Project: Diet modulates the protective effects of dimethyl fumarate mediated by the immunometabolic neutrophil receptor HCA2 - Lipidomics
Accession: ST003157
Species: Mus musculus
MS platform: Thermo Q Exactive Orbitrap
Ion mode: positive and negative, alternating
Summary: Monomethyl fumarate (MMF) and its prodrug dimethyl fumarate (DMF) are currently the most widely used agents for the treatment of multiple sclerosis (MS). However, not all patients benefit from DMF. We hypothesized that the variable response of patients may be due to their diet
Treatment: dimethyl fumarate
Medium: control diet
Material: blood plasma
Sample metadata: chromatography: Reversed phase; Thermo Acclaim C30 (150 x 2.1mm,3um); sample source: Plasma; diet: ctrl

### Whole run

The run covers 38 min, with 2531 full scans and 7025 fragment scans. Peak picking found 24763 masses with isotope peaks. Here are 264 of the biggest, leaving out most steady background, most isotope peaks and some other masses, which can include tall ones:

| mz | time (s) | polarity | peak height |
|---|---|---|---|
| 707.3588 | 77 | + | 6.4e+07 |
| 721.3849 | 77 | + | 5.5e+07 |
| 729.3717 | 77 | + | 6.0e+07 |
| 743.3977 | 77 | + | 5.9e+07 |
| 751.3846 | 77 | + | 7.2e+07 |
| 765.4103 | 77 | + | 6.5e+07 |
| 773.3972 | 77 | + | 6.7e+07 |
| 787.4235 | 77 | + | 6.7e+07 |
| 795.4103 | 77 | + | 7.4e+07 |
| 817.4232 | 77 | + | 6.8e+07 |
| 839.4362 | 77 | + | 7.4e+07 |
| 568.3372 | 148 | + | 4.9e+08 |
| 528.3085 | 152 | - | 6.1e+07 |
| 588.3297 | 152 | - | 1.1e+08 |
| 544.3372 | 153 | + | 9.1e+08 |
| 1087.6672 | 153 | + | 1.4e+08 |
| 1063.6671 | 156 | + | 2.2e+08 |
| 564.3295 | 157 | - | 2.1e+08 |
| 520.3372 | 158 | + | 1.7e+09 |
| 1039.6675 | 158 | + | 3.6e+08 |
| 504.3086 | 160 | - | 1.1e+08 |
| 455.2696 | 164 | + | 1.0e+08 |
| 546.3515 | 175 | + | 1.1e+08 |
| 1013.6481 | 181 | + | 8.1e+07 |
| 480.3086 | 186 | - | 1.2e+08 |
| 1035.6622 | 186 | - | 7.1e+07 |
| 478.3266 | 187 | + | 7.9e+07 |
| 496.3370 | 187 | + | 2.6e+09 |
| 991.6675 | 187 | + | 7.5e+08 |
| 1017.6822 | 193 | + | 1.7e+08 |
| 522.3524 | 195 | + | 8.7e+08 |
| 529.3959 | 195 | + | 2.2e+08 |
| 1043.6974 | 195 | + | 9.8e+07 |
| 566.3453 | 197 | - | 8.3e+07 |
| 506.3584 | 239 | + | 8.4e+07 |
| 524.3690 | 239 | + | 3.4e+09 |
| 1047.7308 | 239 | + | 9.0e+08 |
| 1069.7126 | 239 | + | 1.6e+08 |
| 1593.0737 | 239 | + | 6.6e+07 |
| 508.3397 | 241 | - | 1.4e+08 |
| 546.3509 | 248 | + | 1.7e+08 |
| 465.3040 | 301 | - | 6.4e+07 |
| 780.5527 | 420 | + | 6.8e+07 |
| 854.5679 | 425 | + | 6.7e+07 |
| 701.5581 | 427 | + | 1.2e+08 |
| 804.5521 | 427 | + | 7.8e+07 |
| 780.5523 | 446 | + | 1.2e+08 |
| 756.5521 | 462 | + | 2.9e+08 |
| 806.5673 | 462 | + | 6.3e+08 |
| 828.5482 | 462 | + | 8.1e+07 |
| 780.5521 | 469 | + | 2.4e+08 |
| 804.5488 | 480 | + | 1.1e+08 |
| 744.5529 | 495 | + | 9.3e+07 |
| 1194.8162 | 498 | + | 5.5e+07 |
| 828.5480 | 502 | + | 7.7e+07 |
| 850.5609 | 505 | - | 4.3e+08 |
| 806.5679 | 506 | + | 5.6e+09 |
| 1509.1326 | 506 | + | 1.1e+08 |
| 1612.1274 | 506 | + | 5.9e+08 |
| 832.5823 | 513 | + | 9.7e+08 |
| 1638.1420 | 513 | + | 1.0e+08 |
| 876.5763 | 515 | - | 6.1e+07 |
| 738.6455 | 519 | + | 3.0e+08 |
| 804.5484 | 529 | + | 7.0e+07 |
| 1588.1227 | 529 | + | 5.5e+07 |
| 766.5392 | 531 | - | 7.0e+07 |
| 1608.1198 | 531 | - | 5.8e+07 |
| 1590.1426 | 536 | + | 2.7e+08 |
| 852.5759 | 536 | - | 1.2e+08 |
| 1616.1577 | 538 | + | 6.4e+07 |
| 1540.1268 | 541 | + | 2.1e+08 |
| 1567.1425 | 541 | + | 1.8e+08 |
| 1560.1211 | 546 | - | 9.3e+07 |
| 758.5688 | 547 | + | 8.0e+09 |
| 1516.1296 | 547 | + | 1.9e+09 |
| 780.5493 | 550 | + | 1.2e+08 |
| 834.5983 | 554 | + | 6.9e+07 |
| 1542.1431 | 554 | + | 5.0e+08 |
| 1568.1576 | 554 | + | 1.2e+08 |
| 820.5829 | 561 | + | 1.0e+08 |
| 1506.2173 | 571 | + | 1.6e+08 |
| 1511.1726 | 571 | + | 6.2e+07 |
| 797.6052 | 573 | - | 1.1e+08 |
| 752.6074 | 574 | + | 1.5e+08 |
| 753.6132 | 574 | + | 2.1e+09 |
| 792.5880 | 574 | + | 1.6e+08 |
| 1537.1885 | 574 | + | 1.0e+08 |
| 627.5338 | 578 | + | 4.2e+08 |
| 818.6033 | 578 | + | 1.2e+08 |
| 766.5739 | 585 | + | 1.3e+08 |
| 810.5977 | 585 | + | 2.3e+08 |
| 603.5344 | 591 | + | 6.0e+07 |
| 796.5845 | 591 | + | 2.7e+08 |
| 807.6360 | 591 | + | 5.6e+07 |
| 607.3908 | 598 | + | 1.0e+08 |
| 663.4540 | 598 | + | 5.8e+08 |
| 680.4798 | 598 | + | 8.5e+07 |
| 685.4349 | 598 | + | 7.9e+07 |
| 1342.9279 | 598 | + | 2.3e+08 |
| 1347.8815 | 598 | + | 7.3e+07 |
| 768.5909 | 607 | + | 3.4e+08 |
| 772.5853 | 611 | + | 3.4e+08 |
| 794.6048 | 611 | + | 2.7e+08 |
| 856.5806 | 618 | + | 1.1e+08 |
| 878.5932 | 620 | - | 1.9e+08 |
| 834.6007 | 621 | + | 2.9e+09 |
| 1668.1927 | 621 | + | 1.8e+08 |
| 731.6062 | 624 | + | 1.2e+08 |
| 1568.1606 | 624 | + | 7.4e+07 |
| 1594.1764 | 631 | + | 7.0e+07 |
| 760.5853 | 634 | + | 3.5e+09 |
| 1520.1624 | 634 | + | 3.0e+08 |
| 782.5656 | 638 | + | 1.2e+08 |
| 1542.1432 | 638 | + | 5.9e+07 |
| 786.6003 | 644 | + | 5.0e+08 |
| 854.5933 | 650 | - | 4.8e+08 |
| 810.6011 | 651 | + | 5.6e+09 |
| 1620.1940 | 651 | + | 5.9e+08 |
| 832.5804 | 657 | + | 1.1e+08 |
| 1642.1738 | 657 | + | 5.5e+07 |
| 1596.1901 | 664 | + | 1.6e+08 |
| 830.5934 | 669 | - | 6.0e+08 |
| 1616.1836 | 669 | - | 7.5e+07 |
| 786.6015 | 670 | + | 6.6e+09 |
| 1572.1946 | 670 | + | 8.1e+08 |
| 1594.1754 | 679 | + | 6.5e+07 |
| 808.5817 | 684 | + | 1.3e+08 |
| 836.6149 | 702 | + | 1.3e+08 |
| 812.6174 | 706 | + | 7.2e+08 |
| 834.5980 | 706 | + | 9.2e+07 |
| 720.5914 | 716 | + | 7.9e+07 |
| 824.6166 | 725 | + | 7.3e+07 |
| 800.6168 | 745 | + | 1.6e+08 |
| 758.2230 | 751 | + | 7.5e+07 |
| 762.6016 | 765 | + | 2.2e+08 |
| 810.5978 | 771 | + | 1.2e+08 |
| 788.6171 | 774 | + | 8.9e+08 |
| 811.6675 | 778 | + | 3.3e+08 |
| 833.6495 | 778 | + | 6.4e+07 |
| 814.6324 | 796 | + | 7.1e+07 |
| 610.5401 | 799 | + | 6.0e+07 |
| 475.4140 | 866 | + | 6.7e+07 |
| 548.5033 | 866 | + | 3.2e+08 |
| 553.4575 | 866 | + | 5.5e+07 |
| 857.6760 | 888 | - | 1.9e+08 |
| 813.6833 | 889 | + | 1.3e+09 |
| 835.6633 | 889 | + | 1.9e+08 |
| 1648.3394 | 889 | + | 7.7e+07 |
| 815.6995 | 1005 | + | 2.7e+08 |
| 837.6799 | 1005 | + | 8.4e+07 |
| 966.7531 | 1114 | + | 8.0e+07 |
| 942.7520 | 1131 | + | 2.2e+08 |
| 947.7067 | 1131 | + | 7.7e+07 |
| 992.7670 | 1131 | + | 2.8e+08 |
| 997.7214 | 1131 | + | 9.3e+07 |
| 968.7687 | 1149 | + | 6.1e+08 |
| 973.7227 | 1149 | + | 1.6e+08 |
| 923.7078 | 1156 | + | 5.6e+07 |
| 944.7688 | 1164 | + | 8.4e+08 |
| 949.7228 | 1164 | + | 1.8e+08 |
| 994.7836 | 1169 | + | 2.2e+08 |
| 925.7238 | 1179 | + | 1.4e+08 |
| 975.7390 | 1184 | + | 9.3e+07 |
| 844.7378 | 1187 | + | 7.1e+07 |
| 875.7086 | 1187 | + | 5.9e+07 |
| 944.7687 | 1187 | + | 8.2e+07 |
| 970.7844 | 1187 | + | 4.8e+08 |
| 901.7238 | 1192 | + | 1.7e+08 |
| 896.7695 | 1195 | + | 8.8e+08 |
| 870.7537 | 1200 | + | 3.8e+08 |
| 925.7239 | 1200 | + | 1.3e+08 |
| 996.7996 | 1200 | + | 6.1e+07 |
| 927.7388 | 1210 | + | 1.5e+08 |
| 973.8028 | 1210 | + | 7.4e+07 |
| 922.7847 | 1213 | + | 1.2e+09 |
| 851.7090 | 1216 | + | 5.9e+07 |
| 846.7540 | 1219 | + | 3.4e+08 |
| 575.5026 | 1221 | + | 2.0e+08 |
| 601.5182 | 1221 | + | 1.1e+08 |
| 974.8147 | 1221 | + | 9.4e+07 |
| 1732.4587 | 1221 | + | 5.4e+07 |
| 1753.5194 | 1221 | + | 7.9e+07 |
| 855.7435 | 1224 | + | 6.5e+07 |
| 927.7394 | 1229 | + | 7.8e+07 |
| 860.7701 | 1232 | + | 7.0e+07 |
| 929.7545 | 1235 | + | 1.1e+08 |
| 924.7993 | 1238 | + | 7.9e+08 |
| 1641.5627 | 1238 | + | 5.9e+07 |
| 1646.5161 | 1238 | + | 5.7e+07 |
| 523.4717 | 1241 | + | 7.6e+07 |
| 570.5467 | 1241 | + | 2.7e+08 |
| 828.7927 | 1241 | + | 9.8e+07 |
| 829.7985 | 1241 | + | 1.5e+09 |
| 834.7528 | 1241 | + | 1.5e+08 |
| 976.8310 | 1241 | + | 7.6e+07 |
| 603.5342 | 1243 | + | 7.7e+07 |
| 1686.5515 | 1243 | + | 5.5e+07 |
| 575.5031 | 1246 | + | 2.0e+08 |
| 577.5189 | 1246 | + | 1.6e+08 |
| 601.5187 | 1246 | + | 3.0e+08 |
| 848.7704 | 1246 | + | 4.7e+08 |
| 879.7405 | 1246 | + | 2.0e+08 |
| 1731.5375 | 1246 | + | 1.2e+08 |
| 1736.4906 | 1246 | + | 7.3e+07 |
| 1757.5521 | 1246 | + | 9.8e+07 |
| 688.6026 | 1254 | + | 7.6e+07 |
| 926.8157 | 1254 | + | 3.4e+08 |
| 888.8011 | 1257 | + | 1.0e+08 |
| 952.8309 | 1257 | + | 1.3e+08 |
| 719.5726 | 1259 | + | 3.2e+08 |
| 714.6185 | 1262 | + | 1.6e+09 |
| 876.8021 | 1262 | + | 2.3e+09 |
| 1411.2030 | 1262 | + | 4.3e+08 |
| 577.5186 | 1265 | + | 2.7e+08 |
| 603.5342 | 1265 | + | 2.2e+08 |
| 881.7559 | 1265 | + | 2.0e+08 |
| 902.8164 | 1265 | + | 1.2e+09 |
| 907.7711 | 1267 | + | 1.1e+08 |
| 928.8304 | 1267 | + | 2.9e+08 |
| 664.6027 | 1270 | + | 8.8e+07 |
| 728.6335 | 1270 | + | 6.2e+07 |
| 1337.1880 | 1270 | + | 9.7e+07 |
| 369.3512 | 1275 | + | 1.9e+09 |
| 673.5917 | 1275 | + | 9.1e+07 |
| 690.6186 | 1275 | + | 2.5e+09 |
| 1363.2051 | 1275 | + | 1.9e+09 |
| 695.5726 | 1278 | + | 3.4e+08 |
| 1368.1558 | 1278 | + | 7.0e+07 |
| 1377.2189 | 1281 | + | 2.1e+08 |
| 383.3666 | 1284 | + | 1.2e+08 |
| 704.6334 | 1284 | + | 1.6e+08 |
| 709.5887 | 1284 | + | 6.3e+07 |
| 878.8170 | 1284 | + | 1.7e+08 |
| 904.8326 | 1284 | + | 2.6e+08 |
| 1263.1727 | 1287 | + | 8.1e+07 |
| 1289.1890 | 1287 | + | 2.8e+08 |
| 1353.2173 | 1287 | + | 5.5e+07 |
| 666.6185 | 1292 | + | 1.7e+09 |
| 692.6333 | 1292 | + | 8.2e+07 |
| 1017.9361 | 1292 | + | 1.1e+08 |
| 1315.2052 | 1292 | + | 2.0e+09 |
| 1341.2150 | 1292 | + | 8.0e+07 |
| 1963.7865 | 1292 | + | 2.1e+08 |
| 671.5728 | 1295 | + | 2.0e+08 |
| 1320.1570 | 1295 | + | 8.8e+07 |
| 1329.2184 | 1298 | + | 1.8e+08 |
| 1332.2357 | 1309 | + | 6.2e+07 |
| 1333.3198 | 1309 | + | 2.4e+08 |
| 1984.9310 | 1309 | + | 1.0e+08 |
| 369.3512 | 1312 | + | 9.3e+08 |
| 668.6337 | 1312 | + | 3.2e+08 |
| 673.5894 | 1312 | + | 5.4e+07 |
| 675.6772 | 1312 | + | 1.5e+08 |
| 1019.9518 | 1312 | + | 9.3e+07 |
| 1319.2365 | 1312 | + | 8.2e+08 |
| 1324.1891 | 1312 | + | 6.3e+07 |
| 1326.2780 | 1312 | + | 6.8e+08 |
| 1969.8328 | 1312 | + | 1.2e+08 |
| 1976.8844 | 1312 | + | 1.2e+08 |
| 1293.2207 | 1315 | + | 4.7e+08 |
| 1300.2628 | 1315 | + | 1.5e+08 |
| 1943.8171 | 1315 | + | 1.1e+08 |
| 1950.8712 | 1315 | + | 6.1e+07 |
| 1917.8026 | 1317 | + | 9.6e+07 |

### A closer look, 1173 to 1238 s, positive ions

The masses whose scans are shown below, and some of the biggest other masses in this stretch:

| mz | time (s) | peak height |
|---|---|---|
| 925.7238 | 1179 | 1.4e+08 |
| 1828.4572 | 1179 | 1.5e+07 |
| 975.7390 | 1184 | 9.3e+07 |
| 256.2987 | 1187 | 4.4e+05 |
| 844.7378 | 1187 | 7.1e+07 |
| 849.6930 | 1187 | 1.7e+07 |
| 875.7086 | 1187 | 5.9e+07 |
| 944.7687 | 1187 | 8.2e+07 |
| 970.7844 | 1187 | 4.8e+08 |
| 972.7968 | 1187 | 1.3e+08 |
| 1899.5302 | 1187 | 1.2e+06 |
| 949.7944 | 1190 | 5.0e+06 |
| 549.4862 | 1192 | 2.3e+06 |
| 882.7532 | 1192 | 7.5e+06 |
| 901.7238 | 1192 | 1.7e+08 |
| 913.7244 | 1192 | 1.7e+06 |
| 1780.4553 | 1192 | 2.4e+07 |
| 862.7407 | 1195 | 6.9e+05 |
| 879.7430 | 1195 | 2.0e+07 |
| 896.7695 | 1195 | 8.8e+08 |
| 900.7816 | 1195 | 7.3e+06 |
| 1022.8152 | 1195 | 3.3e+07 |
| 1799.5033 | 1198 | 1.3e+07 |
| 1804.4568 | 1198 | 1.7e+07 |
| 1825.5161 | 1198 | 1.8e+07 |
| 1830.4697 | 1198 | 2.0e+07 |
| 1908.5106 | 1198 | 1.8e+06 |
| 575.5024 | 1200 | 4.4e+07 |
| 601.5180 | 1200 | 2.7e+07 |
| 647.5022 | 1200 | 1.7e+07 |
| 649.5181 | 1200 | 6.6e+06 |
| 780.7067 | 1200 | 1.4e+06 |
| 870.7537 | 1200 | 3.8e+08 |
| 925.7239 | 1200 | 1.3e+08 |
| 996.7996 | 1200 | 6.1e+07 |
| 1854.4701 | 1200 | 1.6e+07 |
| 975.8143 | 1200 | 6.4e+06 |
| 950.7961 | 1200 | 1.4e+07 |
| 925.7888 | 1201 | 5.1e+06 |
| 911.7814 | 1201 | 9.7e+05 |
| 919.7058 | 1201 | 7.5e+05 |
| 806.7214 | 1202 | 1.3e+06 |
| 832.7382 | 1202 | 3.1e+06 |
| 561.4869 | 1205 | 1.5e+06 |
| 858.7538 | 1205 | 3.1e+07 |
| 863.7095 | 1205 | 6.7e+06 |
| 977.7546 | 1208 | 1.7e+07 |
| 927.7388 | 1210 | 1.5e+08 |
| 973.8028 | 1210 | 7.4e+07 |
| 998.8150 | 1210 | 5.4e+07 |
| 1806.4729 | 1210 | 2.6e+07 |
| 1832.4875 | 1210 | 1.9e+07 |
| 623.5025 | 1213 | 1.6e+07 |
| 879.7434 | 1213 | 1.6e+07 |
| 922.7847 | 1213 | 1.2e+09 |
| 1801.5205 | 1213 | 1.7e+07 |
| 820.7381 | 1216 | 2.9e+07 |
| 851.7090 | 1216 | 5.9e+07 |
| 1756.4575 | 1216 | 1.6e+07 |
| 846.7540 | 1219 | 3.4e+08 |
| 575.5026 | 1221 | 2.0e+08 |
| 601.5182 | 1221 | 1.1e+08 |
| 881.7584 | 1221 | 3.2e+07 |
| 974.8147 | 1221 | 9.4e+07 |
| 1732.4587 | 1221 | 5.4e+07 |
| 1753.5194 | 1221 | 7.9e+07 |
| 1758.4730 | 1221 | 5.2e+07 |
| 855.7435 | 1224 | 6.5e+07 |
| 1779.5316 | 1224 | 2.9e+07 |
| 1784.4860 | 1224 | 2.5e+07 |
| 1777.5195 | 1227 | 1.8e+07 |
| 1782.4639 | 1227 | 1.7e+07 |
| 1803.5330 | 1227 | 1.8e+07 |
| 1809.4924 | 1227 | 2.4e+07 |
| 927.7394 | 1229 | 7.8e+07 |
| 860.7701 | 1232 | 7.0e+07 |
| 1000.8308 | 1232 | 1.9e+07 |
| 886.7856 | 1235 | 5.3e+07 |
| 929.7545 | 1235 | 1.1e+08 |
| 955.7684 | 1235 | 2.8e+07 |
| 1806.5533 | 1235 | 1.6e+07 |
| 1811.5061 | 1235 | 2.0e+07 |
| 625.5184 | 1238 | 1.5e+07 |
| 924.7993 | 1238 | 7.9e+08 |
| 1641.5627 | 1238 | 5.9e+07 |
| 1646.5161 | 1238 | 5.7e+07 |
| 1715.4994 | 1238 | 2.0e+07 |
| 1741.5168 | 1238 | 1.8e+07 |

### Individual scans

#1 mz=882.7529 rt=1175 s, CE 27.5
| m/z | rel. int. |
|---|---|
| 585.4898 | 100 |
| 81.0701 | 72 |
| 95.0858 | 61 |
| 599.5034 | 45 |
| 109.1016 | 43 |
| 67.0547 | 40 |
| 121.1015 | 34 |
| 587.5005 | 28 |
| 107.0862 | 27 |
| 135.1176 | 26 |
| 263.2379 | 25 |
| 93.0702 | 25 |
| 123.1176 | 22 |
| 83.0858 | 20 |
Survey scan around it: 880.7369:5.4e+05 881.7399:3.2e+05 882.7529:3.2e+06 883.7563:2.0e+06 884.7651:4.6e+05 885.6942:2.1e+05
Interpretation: triacylglycerol; TG 53:6; C56H96O6; [M+NH4]+.
Annotated peaks: m/z 599.5034 C39H67O4+ | m/z 585.4898 C38H65O4+ | m/z 263.2379 C18H31O+ | m/z 135.1176 C10H15+ | m/z 123.1176 C9H15+ | m/z 121.1015 C9H13+ | m/z 109.1016 C8H13+ | m/z 107.0862 C8H11+ | m/z 95.0858 C7H11+ | m/z 93.0702 C7H9+ | m/z 83.0858 C6H11+ | m/z 81.0701 C6H9+ | m/z 67.0547 C5H7+

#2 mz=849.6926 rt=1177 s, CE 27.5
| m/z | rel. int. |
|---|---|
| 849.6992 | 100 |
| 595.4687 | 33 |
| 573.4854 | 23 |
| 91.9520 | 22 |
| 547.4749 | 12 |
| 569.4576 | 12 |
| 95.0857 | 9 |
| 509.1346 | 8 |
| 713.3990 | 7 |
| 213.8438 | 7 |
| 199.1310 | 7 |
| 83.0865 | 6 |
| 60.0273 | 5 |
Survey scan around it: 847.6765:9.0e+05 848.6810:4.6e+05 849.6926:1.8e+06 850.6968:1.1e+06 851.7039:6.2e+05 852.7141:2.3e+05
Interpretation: Best ion formula, uncertain: C53H94NaO6+.
Annotated peaks: m/z 849.6992 C53H94NaO6+ (precursor) | m/z 595.4687 C37H64NaO4+ | m/z 573.4854 C35H66NaO4+ | m/z 199.1310 C9H20NaO3+ | m/z 95.0857 C7H11+ | m/z 83.0865 C6H11+

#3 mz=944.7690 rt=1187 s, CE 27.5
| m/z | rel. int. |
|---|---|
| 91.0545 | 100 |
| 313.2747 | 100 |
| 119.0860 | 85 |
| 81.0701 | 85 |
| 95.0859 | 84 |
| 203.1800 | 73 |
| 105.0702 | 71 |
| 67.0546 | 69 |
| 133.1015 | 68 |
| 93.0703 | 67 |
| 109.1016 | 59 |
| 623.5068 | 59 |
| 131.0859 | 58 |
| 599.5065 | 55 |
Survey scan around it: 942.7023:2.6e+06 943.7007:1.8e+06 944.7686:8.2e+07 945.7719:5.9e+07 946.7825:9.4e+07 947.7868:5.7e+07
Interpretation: Level 3: TG 58:10 | C61H98O6 | [M+NH4]+.
Annotated peaks: m/z 623.5068 C41H67O4+ | m/z 599.5065 C39H67O4+ | m/z 313.2747 C19H37O3+ | m/z 203.1800 C15H23+ | m/z 133.1015 C10H13+ | m/z 131.0859 C10H11+ | m/z 119.0860 C9H11+ | m/z 109.1016 C8H13+ | m/z 105.0702 C8H9+ | m/z 95.0859 C7H11+ | m/z 93.0703 C7H9+ | m/z 91.0545 C7H7+ | m/z 81.0701 C6H9+ | m/z 67.0546 C5H7+

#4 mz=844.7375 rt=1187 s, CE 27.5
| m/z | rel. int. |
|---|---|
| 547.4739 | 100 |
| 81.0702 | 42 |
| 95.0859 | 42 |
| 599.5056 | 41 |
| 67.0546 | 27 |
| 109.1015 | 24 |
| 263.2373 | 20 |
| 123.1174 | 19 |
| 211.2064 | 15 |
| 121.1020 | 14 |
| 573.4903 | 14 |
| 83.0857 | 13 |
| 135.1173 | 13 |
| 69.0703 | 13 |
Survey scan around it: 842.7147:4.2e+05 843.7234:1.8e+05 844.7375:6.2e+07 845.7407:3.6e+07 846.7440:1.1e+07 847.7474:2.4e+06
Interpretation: [M+NH4]+ of TG 50:4, C53H94O6 (rule-based lipid annotation).
Annotated peaks: m/z 599.5056 C39H67O4+ | m/z 573.4903 C37H65O4+ | m/z 547.4739 C35H63O4+ | m/z 263.2373 C18H31O+ | m/z 211.2064 C14H27O+ | m/z 135.1173 C10H15+ | m/z 123.1174 C9H15+ | m/z 121.1020 C9H13+ | m/z 109.1015 C8H13+ | m/z 95.0859 C7H11+ | m/z 83.0857 C6H11+ | m/z 81.0702 C6H9+ | m/z 69.0703 C5H9+ | m/z 67.0546 C5H7+

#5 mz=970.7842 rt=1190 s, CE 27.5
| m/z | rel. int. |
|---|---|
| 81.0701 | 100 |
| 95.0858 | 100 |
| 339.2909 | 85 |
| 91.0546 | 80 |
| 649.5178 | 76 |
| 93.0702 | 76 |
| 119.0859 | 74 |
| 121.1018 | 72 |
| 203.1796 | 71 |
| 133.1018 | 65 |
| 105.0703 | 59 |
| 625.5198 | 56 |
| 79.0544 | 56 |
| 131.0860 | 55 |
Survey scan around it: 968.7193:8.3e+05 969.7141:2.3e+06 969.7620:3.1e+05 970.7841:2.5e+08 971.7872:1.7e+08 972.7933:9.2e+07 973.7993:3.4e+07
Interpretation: Best ion formula, uncertain: C63H104NO6+.
Annotated peaks: m/z 649.5178 C43H69O4+ | m/z 625.5198 C41H69O4+ | m/z 339.2909 C21H39O3+ | m/z 203.1796 C15H23+ | m/z 133.1018 C10H13+ | m/z 131.0860 C10H11+ | m/z 121.1018 C9H13+ | m/z 119.0859 C9H11+ | m/z 105.0703 C8H9+ | m/z 95.0858 C7H11+ | m/z 93.0702 C7H9+ | m/z 91.0546 C7H7+ | m/z 81.0701 C6H9+ | m/z 79.0544 C6H7+

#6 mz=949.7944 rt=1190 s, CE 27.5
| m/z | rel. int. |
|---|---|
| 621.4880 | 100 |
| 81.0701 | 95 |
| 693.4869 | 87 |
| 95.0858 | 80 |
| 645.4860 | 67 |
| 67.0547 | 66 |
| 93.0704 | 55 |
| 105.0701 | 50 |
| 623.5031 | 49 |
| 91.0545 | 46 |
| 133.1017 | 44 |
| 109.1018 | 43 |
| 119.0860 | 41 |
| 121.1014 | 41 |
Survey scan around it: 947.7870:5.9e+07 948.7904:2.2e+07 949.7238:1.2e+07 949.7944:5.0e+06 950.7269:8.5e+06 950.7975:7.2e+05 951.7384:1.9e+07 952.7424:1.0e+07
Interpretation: Ion formula C60H105N2O6+; adduct and structure open. This ion alone may not settle the call. Estimated probability 0.97.
Annotated peaks: m/z 645.4860 C38H65N2O6+ | m/z 133.1017 C10H13+ | m/z 121.1014 C9H13+ | m/z 119.0860 C9H11+ | m/z 109.1018 C8H13+ | m/z 105.0701 C8H9+ | m/z 95.0858 C7H11+ | m/z 93.0704 C7H9+ | m/z 91.0545 C7H7+ | m/z 81.0701 C6H9+ | m/z 67.0547 C5H7+

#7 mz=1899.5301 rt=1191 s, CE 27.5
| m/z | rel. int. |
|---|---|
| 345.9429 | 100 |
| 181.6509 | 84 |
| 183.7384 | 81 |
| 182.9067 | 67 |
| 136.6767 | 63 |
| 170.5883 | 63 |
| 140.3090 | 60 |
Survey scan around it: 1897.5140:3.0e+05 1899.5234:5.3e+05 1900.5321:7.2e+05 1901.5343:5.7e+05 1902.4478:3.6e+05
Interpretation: Best ion formula, uncertain: C124H204NO12+. This ion alone may not settle the call. Much of the strong signal is not assigned to this ion.

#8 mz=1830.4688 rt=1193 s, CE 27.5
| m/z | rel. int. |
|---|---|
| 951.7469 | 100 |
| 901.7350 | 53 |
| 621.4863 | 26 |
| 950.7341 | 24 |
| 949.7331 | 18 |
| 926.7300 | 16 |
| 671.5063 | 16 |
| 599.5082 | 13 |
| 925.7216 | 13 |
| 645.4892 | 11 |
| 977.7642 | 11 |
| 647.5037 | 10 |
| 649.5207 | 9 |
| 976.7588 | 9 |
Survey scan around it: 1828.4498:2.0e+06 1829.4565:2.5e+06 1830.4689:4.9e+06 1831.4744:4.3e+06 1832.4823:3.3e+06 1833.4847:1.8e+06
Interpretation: Best ion formula, uncertain: C120H197O12+. This ion alone may not settle the call. Much of the strong signal is not assigned to this ion.

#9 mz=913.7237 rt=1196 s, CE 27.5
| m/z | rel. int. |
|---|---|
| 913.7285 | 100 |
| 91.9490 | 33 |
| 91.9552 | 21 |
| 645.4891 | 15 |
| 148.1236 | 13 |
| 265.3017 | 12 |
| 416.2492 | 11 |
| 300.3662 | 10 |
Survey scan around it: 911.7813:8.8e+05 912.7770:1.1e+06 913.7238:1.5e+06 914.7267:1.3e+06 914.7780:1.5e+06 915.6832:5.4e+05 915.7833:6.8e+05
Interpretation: Ion formula C58H98NaO6+; adduct and structure open. This ion alone may not settle the call.

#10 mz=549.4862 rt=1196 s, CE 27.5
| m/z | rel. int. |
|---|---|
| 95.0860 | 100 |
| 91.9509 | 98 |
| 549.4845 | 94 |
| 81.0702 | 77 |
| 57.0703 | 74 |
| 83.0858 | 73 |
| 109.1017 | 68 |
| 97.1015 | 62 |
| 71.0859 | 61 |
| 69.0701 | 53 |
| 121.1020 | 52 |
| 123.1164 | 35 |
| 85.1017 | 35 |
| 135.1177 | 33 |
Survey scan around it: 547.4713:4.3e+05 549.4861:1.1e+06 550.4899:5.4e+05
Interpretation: Small ions: 135.1177 C10H15+, 121.1020 C9H13+, 109.1017 C8H13+, 97.1015 C7H13+, 95.0860 C7H11+, 85.1017 C6H13+, 83.0858 C6H11+, 81.0702 C6H9+, 71.0859 C5H11+, 69.0701 C5H9+, 57.0703 C4H9+.

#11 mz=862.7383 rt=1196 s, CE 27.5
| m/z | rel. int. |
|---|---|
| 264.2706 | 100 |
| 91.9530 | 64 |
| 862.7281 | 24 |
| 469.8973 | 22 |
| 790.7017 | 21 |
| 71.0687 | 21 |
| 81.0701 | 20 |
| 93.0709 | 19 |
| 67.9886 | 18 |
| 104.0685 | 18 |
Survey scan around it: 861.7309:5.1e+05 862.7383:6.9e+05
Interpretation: Small ions: 93.0709 C7H9+, 81.0701 C6H9+.

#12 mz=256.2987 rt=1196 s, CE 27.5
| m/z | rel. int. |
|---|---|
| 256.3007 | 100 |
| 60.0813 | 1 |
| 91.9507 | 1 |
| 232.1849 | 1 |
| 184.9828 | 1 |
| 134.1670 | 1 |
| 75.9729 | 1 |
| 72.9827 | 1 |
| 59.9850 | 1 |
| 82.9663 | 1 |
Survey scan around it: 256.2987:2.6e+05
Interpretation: Best ion formula, uncertain: C17H38N+.

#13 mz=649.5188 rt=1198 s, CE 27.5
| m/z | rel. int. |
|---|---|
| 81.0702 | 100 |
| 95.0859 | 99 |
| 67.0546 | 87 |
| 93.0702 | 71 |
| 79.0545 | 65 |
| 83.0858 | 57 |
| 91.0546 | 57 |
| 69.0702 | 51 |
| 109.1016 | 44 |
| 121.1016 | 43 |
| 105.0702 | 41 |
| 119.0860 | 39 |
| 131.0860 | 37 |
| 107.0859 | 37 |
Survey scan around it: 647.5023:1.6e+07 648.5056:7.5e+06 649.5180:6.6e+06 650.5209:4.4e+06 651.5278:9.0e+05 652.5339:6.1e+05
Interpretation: C43H69O4+; most likely C43H70O5 as [M+H-H2O]+. No structure assigned. Estimated probability 0.88. Class: Glycerolipids.
Annotated peaks: m/z 131.0860 C10H11+ | m/z 121.1016 C9H13+ | m/z 119.0860 C9H11+ | m/z 109.1016 C8H13+ | m/z 107.0859 C8H11+ | m/z 105.0702 C8H9+ | m/z 95.0859 C7H11+ | m/z 93.0702 C7H9+ | m/z 91.0546 C7H7+ | m/z 83.0858 C6H11+ | m/z 81.0702 C6H9+ | m/z 79.0545 C6H7+ | m/z 69.0702 C5H9+ | m/z 67.0546 C5H7+

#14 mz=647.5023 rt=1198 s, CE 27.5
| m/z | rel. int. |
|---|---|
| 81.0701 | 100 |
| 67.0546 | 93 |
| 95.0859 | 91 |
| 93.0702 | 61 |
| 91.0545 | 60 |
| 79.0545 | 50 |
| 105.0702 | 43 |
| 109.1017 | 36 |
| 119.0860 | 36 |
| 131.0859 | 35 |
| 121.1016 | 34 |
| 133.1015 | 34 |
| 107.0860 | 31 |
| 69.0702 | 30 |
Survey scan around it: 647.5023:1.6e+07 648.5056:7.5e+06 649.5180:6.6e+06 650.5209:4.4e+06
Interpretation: Best ion formula, uncertain: C41H68NaO4+. This ion alone may not settle the call. Estimated probability 0.89.
Annotated peaks: m/z 133.1015 C10H13+ | m/z 131.0859 C10H11+ | m/z 121.1016 C9H13+ | m/z 119.0860 C9H11+ | m/z 109.1017 C8H13+ | m/z 107.0860 C8H11+ | m/z 105.0702 C8H9+ | m/z 95.0859 C7H11+ | m/z 93.0702 C7H9+ | m/z 91.0545 C7H7+ | m/z 81.0701 C6H9+ | m/z 79.0545 C6H7+ | m/z 69.0702 C5H9+ | m/z 67.0546 C5H7+

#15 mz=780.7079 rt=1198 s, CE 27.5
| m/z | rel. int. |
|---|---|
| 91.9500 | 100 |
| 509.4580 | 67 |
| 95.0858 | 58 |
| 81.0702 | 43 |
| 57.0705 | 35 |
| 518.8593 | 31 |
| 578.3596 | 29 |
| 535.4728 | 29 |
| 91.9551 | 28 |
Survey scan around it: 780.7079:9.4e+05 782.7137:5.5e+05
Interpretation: Best ion formula, uncertain: C48H94NO6+. Estimated probability 0.80.
Annotated peaks: m/z 535.4728 C34H63O4+ | m/z 509.4580 C32H61O4+ | m/z 95.0858 C7H11+ | m/z 81.0702 C6H9+ | m/z 57.0705 C4H9+

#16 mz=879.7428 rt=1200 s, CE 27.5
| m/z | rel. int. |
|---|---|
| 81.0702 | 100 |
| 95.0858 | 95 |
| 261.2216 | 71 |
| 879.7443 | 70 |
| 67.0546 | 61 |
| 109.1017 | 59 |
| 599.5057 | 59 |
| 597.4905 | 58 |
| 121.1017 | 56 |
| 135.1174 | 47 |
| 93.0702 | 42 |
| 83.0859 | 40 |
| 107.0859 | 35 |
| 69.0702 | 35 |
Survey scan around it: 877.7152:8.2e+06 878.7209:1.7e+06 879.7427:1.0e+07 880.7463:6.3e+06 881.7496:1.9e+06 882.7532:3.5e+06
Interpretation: C57H99O6+; most likely C57H98O6 as [M+H]+. No structure assigned. Estimated probability 1.00. Class: Glycerolipids.
Annotated peaks: m/z 879.7443 C57H99O6+ (precursor) | m/z 599.5057 C39H67O4+ | m/z 597.4905 C39H65O4+ | m/z 261.2216 C18H29O+ | m/z 135.1174 C10H15+ | m/z 121.1017 C9H13+ | m/z 109.1017 C8H13+ | m/z 107.0859 C8H11+ | m/z 95.0858 C7H11+ | m/z 93.0702 C7H9+ | m/z 83.0859 C6H11+ | m/z 81.0702 C6H9+ | m/z 69.0702 C5H9+ | m/z 67.0546 C5H7+

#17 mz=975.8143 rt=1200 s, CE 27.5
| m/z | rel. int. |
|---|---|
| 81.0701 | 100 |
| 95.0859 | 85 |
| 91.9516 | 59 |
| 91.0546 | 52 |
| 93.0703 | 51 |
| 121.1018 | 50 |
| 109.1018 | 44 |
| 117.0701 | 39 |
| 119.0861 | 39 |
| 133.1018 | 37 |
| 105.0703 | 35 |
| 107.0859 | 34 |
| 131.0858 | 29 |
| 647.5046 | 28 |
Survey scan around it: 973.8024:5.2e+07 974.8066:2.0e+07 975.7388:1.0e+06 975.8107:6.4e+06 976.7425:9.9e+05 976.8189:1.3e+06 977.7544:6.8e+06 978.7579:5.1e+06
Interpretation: Best ion formula, uncertain: C62H107N2O6+. This ion alone may not settle the call. Estimated probability 0.73.
Annotated peaks: m/z 133.1018 C10H13+ | m/z 131.0858 C10H11+ | m/z 121.1018 C9H13+ | m/z 119.0861 C9H11+ | m/z 117.0701 C9H9+ | m/z 109.1018 C8H13+ | m/z 107.0859 C8H11+ | m/z 105.0703 C8H9+ | m/z 95.0859 C7H11+ | m/z 93.0703 C7H9+ | m/z 91.0546 C7H7+ | m/z 81.0701 C6H9+

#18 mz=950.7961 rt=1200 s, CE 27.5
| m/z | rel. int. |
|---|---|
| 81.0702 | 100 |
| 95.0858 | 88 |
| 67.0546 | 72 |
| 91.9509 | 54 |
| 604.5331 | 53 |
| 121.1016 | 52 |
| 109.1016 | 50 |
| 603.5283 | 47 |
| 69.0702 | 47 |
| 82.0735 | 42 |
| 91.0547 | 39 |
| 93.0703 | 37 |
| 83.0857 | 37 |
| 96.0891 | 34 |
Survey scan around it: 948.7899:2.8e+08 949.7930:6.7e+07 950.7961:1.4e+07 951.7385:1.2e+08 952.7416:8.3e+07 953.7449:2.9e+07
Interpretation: Small ions: 121.1016 C9H13+, 109.1016 C8H13+, 95.0858 C7H11+, 93.0703 C7H9+, 91.0547 C7H7+, 83.0857 C6H11+, 81.0702 C6H9+, 69.0702 C5H9+, 67.0546 C5H7+.

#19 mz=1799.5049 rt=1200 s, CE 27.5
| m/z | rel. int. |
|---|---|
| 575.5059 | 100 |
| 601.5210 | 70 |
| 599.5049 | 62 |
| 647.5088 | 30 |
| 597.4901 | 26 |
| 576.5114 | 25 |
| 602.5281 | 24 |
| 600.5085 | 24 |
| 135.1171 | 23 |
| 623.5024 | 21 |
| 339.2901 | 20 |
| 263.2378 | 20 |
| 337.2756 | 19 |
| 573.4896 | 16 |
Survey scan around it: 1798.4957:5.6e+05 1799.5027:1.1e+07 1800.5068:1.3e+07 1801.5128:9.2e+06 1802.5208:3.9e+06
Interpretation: Ion formula C116H200NO12+; adduct and structure open. This ion alone may not settle the call. Much of the strong signal is not assigned to this ion.

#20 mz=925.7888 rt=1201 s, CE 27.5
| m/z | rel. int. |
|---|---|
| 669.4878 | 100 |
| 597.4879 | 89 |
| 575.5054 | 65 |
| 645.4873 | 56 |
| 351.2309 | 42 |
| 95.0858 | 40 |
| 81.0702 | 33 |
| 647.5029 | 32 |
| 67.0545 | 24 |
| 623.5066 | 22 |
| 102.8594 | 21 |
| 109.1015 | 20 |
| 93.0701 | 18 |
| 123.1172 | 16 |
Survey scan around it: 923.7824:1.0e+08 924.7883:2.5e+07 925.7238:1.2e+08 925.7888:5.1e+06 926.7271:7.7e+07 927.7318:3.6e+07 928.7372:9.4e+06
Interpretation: Ion formula C58H105N2O6+; adduct and structure open. This ion alone may not settle the call. Estimated probability 0.97. The spectrum may be mixed.
Annotated peaks: m/z 647.5029 C38H67N2O6+ | m/z 645.4873 C38H65N2O6+ | m/z 623.5066 C41H67O4+ | m/z 575.5054 C37H67O4+ | m/z 123.1172 C9H15+ | m/z 109.1015 C8H13+ | m/z 95.0858 C7H11+ | m/z 93.0701 C7H9+ | m/z 81.0702 C6H9+ | m/z 67.0545 C5H7+

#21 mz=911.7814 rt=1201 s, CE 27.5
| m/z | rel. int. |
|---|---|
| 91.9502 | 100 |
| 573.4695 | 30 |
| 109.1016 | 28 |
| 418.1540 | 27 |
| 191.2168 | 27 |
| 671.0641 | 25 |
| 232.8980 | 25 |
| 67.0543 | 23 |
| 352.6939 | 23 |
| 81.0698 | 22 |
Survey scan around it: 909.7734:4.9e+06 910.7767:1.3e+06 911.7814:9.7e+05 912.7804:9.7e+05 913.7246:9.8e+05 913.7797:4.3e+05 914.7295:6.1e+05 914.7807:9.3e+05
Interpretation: Small ions: 109.1016 C8H13+, 81.0698 C6H9+, 67.0543 C5H7+.

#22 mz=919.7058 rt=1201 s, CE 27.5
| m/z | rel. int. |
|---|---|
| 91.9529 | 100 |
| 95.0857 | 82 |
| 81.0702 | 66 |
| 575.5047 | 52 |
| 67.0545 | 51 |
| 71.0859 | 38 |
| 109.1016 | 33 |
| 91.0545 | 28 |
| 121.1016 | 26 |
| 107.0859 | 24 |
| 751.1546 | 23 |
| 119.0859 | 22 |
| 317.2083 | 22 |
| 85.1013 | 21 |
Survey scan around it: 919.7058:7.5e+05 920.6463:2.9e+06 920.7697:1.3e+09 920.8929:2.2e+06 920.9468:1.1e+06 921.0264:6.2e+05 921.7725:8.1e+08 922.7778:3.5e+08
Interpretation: Small ions: 121.1016 C9H13+, 119.0859 C9H11+, 109.1016 C8H13+, 107.0859 C8H11+, 95.0857 C7H11+, 91.0545 C7H7+, 85.1013 C6H13+, 81.0702 C6H9+, 71.0859 C5H11+, 67.0545 C5H7+.

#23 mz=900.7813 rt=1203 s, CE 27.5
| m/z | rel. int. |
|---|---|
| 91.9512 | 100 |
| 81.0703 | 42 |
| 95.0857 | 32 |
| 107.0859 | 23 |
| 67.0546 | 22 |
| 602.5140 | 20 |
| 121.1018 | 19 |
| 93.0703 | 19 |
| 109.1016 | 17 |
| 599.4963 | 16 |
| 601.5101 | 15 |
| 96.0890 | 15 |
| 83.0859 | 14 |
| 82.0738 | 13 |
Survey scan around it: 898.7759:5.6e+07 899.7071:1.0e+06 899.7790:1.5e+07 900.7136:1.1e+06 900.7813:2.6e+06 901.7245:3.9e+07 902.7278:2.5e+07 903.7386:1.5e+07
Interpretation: Small ions: 121.1018 C9H13+, 109.1016 C8H13+, 107.0859 C8H11+, 95.0857 C7H11+, 93.0703 C7H9+, 83.0859 C6H11+, 81.0703 C6H9+, 67.0546 C5H7+.

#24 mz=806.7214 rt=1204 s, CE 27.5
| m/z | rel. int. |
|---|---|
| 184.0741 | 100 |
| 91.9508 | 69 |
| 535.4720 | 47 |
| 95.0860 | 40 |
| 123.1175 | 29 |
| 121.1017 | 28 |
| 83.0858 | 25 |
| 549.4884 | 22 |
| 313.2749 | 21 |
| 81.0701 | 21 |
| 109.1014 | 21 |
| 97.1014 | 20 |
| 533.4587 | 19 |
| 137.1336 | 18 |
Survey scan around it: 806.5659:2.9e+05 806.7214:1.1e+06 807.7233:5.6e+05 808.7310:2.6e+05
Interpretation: Precursor ion composition C50H96NO6+; no structure assigned.
Annotated peaks: m/z 549.4884 C35H65O4+ | m/z 535.4720 C34H63O4+ | m/z 533.4587 C34H61O4+ | m/z 313.2749 C19H37O3+ | m/z 137.1336 C10H17+ | m/z 123.1175 C9H15+ | m/z 121.1017 C9H13+ | m/z 109.1014 C8H13+ | m/z 97.1014 C7H13+ | m/z 95.0860 C7H11+ | m/z 83.0858 C6H11+ | m/z 81.0701 C6H9+

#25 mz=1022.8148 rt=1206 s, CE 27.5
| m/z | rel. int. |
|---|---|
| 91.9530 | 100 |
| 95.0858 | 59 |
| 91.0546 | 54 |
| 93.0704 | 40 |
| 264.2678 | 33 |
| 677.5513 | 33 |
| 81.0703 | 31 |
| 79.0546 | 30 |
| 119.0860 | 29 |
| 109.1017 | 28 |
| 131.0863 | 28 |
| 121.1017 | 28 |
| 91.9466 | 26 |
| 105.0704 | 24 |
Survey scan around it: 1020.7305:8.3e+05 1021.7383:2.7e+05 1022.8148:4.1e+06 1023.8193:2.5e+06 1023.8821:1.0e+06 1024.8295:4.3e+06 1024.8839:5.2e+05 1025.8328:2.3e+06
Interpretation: Best ion formula, uncertain: C67H108NO6+. Estimated probability 0.78.
Annotated peaks: m/z 677.5513 C45H73O4+ | m/z 264.2678 C18H34N+ | m/z 131.0863 C10H11+ | m/z 121.1017 C9H13+ | m/z 119.0860 C9H11+ | m/z 109.1017 C8H13+ | m/z 105.0704 C8H9+ | m/z 95.0858 C7H11+ | m/z 93.0704 C7H9+ | m/z 91.0546 C7H7+ | m/z 81.0703 C6H9+ | m/z 79.0546 C6H7+

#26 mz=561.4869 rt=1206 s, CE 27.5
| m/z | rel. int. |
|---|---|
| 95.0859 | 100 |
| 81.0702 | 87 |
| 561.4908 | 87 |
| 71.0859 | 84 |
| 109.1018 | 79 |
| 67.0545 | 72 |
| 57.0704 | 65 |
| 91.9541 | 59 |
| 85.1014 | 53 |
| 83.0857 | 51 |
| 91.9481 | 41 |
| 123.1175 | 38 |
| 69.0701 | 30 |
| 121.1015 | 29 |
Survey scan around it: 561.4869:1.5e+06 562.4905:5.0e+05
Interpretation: Ion formula C36H65O4+; adduct and structure open. This scan alone may not settle the call. Estimated probability 0.97.
Annotated peaks: m/z 561.4908 C36H65O4+ (precursor) | m/z 123.1175 C9H15+ | m/z 121.1015 C9H13+ | m/z 109.1018 C8H13+ | m/z 95.0859 C7H11+ | m/z 85.1014 C6H13+ | m/z 83.0857 C6H11+ | m/z 81.0702 C6H9+ | m/z 71.0859 C5H11+ | m/z 69.0701 C5H9+ | m/z 67.0545 C5H7+ | m/z 57.0704 C4H9+

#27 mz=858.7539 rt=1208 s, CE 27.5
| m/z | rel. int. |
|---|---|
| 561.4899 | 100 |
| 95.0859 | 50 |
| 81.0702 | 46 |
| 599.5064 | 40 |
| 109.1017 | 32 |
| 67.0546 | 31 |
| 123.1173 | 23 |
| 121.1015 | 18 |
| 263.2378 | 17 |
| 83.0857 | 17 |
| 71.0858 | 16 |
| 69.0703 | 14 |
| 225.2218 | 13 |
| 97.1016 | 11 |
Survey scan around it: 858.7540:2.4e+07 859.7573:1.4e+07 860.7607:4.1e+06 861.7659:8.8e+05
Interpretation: [M+NH4]+ of TG 51:4, C54H96O6 (rule-based lipid annotation).
Annotated peaks: m/z 599.5064 C39H67O4+ | m/z 561.4899 C36H65O4+ | m/z 263.2378 C18H31O+ | m/z 225.2218 C15H29O+ | m/z 123.1173 C9H15+ | m/z 121.1015 C9H13+ | m/z 109.1017 C8H13+ | m/z 97.1016 C7H13+ | m/z 95.0859 C7H11+ | m/z 83.0857 C6H11+ | m/z 81.0702 C6H9+ | m/z 71.0858 C5H11+ | m/z 69.0703 C5H9+ | m/z 67.0546 C5H7+

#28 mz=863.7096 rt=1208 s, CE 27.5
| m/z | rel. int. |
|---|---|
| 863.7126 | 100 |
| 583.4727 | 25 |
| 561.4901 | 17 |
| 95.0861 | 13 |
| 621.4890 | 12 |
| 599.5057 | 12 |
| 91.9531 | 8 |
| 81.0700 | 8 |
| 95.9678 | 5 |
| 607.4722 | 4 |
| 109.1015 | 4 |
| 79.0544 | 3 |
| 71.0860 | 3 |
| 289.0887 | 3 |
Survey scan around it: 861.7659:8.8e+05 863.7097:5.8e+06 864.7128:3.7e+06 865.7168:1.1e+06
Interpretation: Appears at about the same time as scan 27, and the two masses fit one molecule, C54H96O6, as [M+NH4]+ there and [M+Na]+ here. That would make the ion C54H96NaO6+.
Annotated peaks: m/z 863.7126 C54H96NaO6+ (precursor) | m/z 621.4890 C39H66NaO4+ | m/z 607.4722 C38H64NaO4+ | m/z 109.1015 C8H13+ | m/z 95.0861 C7H11+ | m/z 81.0700 C6H9+ | m/z 79.0544 C6H7+ | m/z 71.0860 C5H11+

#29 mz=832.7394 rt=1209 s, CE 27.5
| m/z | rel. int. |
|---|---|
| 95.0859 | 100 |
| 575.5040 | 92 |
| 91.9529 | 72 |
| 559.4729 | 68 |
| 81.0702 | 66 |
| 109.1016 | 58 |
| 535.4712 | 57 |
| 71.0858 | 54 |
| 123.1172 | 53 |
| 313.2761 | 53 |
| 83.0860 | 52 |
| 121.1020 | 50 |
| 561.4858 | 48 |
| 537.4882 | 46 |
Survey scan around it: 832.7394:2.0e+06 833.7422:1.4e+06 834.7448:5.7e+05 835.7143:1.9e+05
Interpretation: [M+NH4]+ of TG 49:3, C52H94O6 (rule-based lipid annotation).
Annotated peaks: m/z 575.5040 C37H67O4+ | m/z 561.4858 C36H65O4+ | m/z 559.4729 C36H63O4+ | m/z 537.4882 C34H65O4+ | m/z 535.4712 C34H63O4+ | m/z 313.2761 C19H37O3+ | m/z 123.1172 C9H15+ | m/z 121.1020 C9H13+ | m/z 109.1016 C8H13+ | m/z 95.0859 C7H11+ | m/z 83.0860 C6H11+ | m/z 81.0702 C6H9+ | m/z 71.0858 C5H11+

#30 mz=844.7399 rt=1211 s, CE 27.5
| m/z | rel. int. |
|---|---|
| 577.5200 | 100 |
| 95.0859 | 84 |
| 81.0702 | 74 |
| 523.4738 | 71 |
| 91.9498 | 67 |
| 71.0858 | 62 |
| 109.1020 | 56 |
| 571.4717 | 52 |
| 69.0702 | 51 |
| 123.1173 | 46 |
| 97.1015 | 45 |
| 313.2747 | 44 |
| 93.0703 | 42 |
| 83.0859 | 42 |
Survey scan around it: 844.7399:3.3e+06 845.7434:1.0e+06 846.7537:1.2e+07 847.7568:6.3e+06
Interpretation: Ion formula C53H98NO6+; adduct and structure open. Estimated probability 0.99. Class: Glycerolipids.
Annotated peaks: m/z 577.5200 C37H69O4+ | m/z 571.4717 C37H63O4+ | m/z 523.4738 C33H63O4+ | m/z 313.2747 C19H37O3+ | m/z 123.1173 C9H15+ | m/z 109.1020 C8H13+ | m/z 97.1015 C7H13+ | m/z 95.0859 C7H11+ | m/z 93.0703 C7H9+ | m/z 83.0859 C6H11+ | m/z 81.0702 C6H9+ | m/z 71.0858 C5H11+ | m/z 69.0702 C5H9+

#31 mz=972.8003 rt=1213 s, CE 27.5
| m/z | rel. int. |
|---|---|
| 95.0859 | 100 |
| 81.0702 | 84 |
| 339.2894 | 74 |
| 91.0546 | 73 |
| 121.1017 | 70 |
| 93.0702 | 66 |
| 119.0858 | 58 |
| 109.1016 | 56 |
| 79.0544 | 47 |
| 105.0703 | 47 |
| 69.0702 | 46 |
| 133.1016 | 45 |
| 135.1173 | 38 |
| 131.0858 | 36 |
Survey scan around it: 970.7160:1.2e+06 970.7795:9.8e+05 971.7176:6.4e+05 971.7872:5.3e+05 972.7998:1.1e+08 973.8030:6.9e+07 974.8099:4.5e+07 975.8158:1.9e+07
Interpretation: Lipid: TG 60:10 (C63H102O6, [M+NH4]+).
Annotated peaks: m/z 339.2894 C21H39O3+ | m/z 135.1173 C10H15+ | m/z 133.1016 C10H13+ | m/z 131.0858 C10H11+ | m/z 121.1017 C9H13+ | m/z 119.0858 C9H11+ | m/z 109.1016 C8H13+ | m/z 105.0703 C8H9+ | m/z 95.0859 C7H11+ | m/z 93.0702 C7H9+ | m/z 91.0546 C7H7+ | m/z 81.0702 C6H9+ | m/z 79.0544 C6H7+ | m/z 69.0702 C5H9+

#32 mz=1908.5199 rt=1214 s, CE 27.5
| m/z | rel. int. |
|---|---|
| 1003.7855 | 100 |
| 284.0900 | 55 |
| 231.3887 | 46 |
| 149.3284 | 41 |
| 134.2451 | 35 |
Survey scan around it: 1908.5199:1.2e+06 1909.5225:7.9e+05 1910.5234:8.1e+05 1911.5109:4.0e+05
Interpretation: Best ion formula, uncertain: C124H204NaO12+. This ion alone may not settle the call. Much of the strong signal is not assigned to this ion.

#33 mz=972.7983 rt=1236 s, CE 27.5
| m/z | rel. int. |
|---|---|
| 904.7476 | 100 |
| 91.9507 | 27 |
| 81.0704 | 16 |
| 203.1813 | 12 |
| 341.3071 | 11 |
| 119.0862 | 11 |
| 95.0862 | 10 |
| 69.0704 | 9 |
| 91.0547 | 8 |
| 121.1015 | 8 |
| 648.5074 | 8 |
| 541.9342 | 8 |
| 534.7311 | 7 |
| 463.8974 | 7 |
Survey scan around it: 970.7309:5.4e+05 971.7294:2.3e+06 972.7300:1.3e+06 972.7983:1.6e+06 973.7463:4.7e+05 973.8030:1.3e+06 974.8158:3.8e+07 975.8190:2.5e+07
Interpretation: Best ion formula, uncertain: C63H106NO6+. Estimated probability 0.82.
Annotated peaks: m/z 904.7476 C58H98NO6+ (C5H8 lost) | m/z 341.3071 C21H41O3+ | m/z 203.1813 C15H23+ | m/z 121.1015 C9H13+ | m/z 119.0862 C9H11+ | m/z 95.0862 C7H11+ | m/z 91.0547 C7H7+ | m/z 81.0704 C6H9+ | m/z 69.0704 C5H9+

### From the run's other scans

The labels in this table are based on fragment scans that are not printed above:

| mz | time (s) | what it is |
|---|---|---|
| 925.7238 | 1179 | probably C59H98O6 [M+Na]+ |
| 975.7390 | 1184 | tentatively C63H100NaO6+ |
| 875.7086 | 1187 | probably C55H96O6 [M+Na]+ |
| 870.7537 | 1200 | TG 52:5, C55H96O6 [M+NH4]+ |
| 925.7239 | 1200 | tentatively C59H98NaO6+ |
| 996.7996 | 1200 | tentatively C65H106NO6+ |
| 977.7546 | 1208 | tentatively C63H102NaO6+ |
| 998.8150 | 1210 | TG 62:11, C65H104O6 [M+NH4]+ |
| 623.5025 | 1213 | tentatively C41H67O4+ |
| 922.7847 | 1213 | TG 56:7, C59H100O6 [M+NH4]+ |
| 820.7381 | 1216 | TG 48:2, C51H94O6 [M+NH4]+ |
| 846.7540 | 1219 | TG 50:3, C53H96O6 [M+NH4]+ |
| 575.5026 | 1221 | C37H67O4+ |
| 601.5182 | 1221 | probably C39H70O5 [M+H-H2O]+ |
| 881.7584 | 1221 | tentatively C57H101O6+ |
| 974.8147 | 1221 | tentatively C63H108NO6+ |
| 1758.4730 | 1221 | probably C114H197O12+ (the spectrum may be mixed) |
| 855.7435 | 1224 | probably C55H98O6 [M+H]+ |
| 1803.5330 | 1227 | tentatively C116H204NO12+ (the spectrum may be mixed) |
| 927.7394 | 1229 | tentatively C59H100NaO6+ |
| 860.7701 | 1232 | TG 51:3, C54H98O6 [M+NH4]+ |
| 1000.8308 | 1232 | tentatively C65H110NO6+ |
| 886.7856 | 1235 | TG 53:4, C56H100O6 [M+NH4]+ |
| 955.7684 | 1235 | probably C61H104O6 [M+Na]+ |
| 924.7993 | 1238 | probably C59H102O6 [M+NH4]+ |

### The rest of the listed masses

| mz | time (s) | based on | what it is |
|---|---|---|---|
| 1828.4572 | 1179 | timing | probably [2M+Na]+ of the molecule that gives 925.7238 (C59H98O6) |
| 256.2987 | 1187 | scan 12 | tentatively C17H38N+ |
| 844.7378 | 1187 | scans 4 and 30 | TG 50:4, C53H94O6 [M+NH4]+ |
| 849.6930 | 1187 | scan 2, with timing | probably [M+Na]+ of the molecule that gives 844.7378 (TG 50:4) |
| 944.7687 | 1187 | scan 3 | TG 58:10, C61H98O6 [M+NH4]+ |
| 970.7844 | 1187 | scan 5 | tentatively C63H104NO6+ |
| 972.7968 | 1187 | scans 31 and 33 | TG 60:10, C63H102O6 [M+NH4]+ |
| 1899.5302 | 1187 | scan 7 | tentatively C124H204NO12+ (the spectrum may be mixed) |
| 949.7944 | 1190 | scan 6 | probably C60H105N2O6+ |
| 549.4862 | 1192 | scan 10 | unassigned |
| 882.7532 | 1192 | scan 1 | TG 53:6, C56H96O6 [M+NH4]+ |
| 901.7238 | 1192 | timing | probably [M+Na]+ of the molecule that gives 879.7430 (C57H98O6) |
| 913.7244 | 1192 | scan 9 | probably C58H98NaO6+ |
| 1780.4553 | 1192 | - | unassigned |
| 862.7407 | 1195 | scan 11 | unassigned |
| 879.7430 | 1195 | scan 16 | probably C57H98O6 [M+H]+ |
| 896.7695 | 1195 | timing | probably [M+NH4]+ of the molecule that gives 879.7430 (C57H98O6) |
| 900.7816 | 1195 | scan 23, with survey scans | probably an isotope peak of 896.7695 |
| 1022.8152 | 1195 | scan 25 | tentatively C67H108NO6+ |
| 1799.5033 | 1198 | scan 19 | probably C116H200NO12+ (the spectrum may be mixed) |
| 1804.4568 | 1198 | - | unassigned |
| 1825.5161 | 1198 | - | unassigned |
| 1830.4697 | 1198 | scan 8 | tentatively C120H197O12+ (the spectrum may be mixed) |
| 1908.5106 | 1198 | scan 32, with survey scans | probably an isotope peak of 1907.5038, and not the ion that its scan alone suggests |
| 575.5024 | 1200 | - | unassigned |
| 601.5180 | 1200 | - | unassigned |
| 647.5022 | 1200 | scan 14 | tentatively C41H68NaO4+ |
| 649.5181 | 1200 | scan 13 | probably C43H70O5 [M+H-H2O]+ |
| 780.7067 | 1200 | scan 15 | tentatively C48H94NO6+ |
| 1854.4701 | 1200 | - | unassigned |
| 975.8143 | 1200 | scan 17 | tentatively C62H107N2O6+ |
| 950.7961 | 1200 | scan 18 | unassigned |
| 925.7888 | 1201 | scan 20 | probably C58H105N2O6+ (the spectrum may be mixed) |
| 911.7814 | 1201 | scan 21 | unassigned |
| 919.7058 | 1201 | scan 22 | unassigned |
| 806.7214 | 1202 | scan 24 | C50H96NO6+ |
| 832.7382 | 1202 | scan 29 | TG 49:3, C52H94O6 [M+NH4]+ |
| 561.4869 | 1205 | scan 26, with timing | C36H65O4+, probably an in-source fragment of the molecule that gives 832.7382 (TG 49:3) |
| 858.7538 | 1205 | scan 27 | TG 51:4, C54H96O6 [M+NH4]+ |
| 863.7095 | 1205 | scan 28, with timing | probably [M+Na]+ of the molecule that gives 858.7538 (TG 51:4) |
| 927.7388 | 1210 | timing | probably [M+Na]+ of the molecule that gives 922.7847 (TG 56:7) |
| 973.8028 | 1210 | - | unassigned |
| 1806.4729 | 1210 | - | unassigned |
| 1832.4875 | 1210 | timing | probably [2M+Na]+ of the molecule that gives 922.7847 (TG 56:7) |
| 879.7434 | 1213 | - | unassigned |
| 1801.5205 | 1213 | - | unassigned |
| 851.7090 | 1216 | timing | probably [M+Na]+ of the molecule that gives 846.7540 (TG 50:3) |
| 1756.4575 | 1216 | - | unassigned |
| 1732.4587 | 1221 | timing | probably [2M+Na]+ of the molecule that gives 855.7435 (C55H98O6) |
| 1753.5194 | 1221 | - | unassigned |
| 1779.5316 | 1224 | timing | probably [2M+NH4]+ of the molecule that gives 881.7584 (tentatively C57H100O6) |
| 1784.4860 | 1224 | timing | probably [2M+Na]+ of the molecule that gives 881.7584 (tentatively C57H100O6) |
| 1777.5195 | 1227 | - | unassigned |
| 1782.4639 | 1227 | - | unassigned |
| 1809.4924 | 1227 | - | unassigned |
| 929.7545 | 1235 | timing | probably [M+Na]+ of the molecule that gives 924.7993 (C59H102O6) |
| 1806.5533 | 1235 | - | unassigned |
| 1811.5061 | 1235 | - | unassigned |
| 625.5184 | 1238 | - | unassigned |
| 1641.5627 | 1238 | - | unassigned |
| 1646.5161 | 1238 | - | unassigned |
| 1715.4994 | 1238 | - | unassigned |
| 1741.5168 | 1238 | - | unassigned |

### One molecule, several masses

- At 1179 s, 2 masses probably come from one molecule, C59H98O6: 925.7238 [M+Na]+ and 1828.4572 [2M+Na]+.
- At 1187 s, 2 masses probably come from one molecule, TG 50:4 (C53H94O6): 844.7378 [M+NH4]+ and 849.6930 [M+Na]+.
- At 1195 s, 3 masses probably come from one molecule, C57H98O6: 879.7430 [M+H]+, 901.7238 [M+Na]+ and 896.7695 [M+NH4]+.
- At 1202 s, 2 masses probably come from one molecule, TG 49:3 (C52H94O6): 832.7382 [M+NH4]+ and 561.4869 fragment.
- At 1205 s, 2 masses probably come from one molecule, TG 51:4 (C54H96O6): 858.7538 [M+NH4]+ and 863.7095 [M+Na]+.
- At 1213 s, 3 masses probably come from one molecule, TG 56:7 (C59H100O6): 922.7847 [M+NH4]+, 927.7388 [M+Na]+ and 1832.4875 [2M+Na]+.
- At 1219 s, 2 masses probably come from one molecule, TG 50:3 (C53H96O6): 846.7540 [M+NH4]+ and 851.7090 [M+Na]+.
- At 1221 s, 3 masses probably come from one molecule, C57H100O6: 881.7584 [M+H]+, 1784.4860 [2M+Na]+ and 1779.5316 [2M+NH4]+.
- At 1224 s, 2 masses probably come from one molecule, C55H98O6: 855.7435 [M+H]+ and 1732.4587 [2M+Na]+.
- At 1238 s, 2 masses probably come from one molecule, C59H102O6: 924.7993 [M+NH4]+ and 929.7545 [M+Na]+.